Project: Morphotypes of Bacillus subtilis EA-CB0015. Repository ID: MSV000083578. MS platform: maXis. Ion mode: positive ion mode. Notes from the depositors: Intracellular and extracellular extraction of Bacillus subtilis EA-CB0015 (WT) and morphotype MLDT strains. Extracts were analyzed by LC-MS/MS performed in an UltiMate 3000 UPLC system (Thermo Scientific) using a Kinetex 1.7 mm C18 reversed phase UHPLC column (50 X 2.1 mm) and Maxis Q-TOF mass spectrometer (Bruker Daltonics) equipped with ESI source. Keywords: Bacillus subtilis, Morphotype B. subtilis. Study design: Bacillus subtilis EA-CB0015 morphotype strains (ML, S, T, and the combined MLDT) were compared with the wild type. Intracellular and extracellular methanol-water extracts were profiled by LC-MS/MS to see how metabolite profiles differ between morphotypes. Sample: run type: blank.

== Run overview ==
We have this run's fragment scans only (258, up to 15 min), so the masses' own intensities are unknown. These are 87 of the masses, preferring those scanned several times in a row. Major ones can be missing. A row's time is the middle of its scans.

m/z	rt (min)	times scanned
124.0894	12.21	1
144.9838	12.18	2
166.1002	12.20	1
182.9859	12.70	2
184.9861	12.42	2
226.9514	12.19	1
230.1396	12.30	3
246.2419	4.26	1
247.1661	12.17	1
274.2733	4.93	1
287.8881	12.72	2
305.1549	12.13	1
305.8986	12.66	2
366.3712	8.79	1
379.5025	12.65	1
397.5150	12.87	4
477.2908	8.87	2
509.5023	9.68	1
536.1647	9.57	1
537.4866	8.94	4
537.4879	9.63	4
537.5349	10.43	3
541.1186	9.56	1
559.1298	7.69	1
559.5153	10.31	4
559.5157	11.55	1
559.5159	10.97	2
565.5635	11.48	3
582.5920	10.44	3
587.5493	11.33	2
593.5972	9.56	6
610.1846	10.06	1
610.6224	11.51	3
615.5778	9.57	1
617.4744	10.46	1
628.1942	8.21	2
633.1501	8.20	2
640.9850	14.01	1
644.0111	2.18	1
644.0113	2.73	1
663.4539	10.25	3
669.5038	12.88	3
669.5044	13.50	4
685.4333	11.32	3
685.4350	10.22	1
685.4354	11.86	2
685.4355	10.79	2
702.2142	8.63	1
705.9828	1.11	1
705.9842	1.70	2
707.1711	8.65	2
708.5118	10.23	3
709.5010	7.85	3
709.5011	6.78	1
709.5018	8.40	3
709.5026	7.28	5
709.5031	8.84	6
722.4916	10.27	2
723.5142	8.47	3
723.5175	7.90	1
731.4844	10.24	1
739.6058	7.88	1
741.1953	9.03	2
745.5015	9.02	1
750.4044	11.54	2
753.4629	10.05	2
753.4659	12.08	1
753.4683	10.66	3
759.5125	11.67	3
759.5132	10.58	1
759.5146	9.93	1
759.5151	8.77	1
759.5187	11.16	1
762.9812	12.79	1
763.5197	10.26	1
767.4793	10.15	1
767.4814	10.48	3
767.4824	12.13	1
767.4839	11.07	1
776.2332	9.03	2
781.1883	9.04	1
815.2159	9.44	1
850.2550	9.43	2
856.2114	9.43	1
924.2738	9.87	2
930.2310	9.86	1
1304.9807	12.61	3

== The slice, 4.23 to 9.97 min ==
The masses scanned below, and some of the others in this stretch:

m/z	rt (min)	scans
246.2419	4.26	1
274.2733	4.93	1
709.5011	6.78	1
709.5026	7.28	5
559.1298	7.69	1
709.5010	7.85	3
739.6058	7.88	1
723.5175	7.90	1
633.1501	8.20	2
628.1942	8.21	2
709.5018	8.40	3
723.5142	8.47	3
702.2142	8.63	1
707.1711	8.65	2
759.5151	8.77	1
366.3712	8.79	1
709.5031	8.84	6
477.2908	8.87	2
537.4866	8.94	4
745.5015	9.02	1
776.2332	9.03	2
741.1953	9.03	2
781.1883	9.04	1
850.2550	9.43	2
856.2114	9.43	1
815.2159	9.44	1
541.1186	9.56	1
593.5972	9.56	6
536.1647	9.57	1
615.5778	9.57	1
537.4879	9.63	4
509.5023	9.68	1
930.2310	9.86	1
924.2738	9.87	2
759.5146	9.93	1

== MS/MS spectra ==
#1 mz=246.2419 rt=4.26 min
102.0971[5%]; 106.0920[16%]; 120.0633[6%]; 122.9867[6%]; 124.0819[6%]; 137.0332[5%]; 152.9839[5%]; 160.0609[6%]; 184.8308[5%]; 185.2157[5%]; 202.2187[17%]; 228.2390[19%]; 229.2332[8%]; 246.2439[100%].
Tentative composition C14H32NO2+. A better scan would help confirm this.

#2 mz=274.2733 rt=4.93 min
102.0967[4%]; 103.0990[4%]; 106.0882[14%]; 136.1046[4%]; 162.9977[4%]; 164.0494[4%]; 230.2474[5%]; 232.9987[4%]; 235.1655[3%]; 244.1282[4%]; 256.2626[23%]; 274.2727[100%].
Composition C16H36NO2+; not identified further.

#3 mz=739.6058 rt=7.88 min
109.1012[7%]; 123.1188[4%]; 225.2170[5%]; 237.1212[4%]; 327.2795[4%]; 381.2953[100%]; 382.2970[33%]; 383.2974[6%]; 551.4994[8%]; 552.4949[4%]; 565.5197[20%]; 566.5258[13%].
Tentative composition C42H84NaO8+. A better scan would help confirm this. Confidence 0.85.
Annotated peaks: 551.4994 C33H68NaO4+; 381.2953 C21H42NaO4+; 109.1012 C8H13+

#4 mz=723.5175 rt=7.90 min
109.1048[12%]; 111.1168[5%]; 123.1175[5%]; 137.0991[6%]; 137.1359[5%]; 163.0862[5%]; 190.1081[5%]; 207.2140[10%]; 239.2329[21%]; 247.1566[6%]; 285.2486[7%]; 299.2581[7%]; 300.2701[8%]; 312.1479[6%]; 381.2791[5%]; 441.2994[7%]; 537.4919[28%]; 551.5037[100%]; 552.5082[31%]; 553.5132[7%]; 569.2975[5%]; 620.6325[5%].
C38H76O10P+; most likely C38H75O10P as [M+H]+. No structure assigned. A better scan would help confirm this. Confidence 0.83.
Annotated peaks: 551.5037 C35H67O4+; 537.4919 C34H65O4+; 441.2994 C21H46O7P+; 299.2581 C18H35O3+; 247.1566 C12H23O5+; 123.1175 C9H15+; 111.1168 C8H15+

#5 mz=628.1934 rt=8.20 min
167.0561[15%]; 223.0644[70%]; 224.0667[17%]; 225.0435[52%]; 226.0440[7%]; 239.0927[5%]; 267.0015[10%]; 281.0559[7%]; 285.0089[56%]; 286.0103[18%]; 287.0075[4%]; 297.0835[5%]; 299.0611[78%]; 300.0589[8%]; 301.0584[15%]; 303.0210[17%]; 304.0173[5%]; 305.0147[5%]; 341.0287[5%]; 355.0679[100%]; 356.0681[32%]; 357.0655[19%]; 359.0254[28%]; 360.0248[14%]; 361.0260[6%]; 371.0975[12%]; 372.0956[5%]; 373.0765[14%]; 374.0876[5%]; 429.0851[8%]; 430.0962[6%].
Reads as siloxane background ion. Confidence 0.95.

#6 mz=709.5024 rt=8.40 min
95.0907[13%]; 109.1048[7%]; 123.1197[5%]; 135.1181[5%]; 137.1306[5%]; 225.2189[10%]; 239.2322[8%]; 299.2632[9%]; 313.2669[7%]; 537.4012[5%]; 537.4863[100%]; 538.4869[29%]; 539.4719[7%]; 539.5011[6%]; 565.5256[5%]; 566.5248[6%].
C37H74O10P+; most likely C37H73O10P as [M+H]+. No structure assigned. Confidence 0.75. Likely class: Glycerophospholipids.
Annotated peaks: 565.5256 C36H69O4+; 539.4719 C33H63O5+; 537.4863 C34H65O4+; 135.1181 C10H15+

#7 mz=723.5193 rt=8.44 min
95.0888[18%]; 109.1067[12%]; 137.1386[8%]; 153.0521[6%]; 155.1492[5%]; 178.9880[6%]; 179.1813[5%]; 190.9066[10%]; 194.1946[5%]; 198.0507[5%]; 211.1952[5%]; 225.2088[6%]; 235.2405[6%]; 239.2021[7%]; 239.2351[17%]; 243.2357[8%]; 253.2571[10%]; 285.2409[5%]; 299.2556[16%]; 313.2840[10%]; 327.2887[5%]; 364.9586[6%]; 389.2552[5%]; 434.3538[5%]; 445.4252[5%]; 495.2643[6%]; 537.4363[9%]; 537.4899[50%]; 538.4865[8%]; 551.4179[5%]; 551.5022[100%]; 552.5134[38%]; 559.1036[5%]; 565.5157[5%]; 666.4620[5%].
Tentative composition C38H76O10P+.
Annotated peaks: 551.5022 C35H67O4+; 537.4899 C34H65O4+; 445.4252 C27H57O4+; 389.2552 C20H37O7+; 327.2887 C20H39O3+; 285.2409 C17H33O3+; 239.2021 C15H27O2+; 179.1813 C13H23+

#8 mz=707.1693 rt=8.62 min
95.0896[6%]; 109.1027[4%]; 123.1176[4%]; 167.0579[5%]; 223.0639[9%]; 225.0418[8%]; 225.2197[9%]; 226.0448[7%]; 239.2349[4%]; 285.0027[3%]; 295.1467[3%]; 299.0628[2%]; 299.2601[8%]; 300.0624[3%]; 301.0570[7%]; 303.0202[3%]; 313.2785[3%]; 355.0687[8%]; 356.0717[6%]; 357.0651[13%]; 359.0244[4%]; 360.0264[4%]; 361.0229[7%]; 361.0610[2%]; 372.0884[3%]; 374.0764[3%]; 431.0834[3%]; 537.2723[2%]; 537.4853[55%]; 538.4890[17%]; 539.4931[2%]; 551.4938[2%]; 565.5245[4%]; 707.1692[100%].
Reads as siloxane background ion. A better scan would help confirm this. Confidence 0.93.

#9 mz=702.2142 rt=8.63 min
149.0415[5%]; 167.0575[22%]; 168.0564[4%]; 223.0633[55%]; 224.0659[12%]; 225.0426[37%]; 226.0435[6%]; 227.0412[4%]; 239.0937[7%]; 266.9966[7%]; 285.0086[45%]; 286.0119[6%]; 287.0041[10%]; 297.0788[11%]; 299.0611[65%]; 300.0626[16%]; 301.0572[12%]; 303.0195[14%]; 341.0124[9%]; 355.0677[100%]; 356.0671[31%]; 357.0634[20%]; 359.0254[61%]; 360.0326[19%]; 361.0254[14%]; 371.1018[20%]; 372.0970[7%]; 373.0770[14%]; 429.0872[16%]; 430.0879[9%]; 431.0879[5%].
Reads as siloxane background ion. Confidence 0.95.

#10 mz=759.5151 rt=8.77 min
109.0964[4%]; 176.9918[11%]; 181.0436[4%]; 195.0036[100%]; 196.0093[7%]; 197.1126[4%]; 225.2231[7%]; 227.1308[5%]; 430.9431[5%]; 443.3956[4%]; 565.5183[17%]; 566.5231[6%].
C39H77NaO10P+; most likely C39H77O10P as [M+Na]+. No structure assigned. Confidence 0.80.
Annotated peaks: 225.2231 C15H29O+; 195.0036 C3H9NaO6P+; 176.9918 C3H7NaO5P+

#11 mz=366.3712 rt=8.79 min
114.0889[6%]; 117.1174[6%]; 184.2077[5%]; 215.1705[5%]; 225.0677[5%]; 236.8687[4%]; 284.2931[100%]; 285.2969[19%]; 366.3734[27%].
C24H48NO+; most likely C24H47NO as [M+H]+. No structure assigned. A better scan would help confirm this. Confidence 0.84.
Structure candidates for C24H47NO [M+H]+, most likely first: 0.23 N-cyclohexyloctadecanamide, CCCCCCCCCCCCCCCCCC(=O)NC1CCCCC1; 0.77 something else
Annotated peaks: 366.3734 precursor; 284.2931 C18H38NO+ (loss of C6H10); 184.2077 C12H26N+

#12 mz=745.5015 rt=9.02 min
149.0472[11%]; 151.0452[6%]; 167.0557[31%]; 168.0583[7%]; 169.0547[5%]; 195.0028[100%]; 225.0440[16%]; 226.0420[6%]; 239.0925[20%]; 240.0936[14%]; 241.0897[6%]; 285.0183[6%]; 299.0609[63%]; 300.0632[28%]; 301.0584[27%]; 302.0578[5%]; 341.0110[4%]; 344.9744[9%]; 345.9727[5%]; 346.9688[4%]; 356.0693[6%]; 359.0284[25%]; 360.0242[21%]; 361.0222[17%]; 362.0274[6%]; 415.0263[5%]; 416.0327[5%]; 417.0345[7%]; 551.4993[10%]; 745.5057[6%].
Tentative composition C38H75NaO10P+. A better scan would help confirm this.

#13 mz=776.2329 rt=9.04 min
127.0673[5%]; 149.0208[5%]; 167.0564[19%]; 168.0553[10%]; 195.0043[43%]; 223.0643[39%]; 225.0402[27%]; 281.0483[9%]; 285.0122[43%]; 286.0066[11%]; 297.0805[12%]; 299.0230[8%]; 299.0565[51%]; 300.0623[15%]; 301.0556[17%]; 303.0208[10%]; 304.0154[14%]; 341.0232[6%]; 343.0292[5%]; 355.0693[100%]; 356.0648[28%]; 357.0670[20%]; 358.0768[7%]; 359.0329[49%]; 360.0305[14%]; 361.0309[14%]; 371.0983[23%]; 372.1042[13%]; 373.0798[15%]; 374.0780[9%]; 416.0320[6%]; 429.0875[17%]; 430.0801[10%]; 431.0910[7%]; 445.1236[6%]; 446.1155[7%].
Reads as siloxane background ion. Confidence 0.95.

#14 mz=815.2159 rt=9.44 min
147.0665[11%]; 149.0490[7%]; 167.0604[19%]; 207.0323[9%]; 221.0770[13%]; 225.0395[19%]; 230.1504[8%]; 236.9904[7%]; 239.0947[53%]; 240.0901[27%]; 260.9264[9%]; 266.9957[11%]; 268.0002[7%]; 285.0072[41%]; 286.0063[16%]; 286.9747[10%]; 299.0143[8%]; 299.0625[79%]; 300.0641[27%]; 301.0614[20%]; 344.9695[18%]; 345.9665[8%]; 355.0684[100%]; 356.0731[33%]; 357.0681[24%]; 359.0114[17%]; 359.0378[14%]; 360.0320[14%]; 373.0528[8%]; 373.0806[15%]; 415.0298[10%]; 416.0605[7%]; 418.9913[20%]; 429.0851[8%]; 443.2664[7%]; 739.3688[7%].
Reads as siloxane background ion. Confidence 0.95.

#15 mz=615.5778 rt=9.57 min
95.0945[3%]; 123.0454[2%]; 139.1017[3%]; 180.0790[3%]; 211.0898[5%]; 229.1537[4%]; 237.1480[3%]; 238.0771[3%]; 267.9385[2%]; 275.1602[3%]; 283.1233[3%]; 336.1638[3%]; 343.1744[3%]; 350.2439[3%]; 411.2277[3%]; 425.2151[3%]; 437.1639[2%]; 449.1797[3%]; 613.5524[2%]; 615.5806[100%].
Composition C38H76N2NaO2+; not identified further. Another ion of the same compound would help confirm this.

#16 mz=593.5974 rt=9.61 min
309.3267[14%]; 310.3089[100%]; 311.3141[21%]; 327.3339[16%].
[M+H]+ of C38H76N2O2; probably CCCCCCCCCCCCCCCCCC(=O)NCCNC(=O)CCCCCCCCCCCCCCCCC or a near isomer. Confidence 0.75. Likely class: Fatty Acyls.
Annotated peaks: 310.3089 C20H40NO+; 309.3267 C20H41N2+

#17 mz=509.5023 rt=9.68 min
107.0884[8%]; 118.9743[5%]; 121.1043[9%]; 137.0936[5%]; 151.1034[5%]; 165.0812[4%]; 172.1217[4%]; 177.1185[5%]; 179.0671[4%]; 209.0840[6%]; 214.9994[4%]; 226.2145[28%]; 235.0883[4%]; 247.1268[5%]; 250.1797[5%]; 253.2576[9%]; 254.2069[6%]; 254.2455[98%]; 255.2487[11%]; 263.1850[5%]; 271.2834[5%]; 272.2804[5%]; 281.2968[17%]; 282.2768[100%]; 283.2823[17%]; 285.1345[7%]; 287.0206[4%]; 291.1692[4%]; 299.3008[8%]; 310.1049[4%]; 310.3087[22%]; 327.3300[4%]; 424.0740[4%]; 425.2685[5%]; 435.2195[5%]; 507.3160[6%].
Composition C32H65N2O2+; not identified further. A better scan would help confirm this.

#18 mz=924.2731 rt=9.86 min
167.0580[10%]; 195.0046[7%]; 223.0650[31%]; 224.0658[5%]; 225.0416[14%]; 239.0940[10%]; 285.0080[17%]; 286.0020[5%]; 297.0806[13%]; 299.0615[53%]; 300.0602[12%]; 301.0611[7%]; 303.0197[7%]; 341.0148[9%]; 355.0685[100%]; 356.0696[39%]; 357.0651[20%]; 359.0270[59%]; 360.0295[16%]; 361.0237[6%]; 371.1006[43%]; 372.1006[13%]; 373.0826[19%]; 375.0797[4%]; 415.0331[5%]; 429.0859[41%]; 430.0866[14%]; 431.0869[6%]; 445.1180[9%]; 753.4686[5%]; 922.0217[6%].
Reads as siloxane background ion. Confidence 0.95.

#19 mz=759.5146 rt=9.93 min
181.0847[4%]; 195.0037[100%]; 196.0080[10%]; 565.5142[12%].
Tentative composition C39H77NaO10P+.
Annotated peaks: 195.0037 C3H9NaO6P+; 181.0847 C8H14NaO3+

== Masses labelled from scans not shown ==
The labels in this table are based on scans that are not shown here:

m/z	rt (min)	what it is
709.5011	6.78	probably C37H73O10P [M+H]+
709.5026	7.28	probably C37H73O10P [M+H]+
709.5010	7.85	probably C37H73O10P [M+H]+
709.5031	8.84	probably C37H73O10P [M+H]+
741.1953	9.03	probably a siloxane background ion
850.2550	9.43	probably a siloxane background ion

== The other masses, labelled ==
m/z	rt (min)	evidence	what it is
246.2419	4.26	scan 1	tentatively C14H32NO2+
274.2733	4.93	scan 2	probably C16H36NO2+
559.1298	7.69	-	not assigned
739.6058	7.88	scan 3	tentatively C42H84NaO8+
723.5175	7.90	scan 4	probably C38H75O10P [M+H]+
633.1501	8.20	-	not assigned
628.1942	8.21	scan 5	probably a siloxane background ion
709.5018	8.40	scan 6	probably C37H73O10P [M+H]+
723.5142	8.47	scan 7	tentatively C38H76O10P+
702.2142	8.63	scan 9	probably a siloxane background ion
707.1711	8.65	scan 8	probably a siloxane background ion
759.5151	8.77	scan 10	probably C39H77O10P [M+Na]+
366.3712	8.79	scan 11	probably C24H47NO [M+H]+
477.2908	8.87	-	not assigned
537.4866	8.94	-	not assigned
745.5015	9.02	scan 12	tentatively C38H75NaO10P+
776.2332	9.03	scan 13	probably a siloxane background ion
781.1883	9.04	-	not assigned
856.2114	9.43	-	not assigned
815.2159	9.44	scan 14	probably a siloxane background ion
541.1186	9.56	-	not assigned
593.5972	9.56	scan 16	likely CCCCCCCCCCCCCCCCCC(=O)NCCNC(=O)CCCCCCCCCCCCCCCCC or an isomer, C38H76N2O2 [M+H]+, usually a lab contaminant
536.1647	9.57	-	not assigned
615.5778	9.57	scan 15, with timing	probably [M+Na]+ of the molecule that gives 593.5972 (C38H76N2O2), usually a lab contaminant
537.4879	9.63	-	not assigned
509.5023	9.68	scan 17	probably C32H65N2O2+
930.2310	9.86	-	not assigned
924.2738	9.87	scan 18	probably a siloxane background ion
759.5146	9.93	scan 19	tentatively C39H77NaO10P+

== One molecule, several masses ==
- At 9.56 min, 2 masses probably come from one molecule, likely CCCCCCCCCCCCCCCCCC(=O)NCCNC(=O)CCCCCCCCCCCCCCCCC or an isomer (C38H76N2O2), usually a lab contaminant: 593.5972 [M+H]+ and 615.5778 [M+Na]+.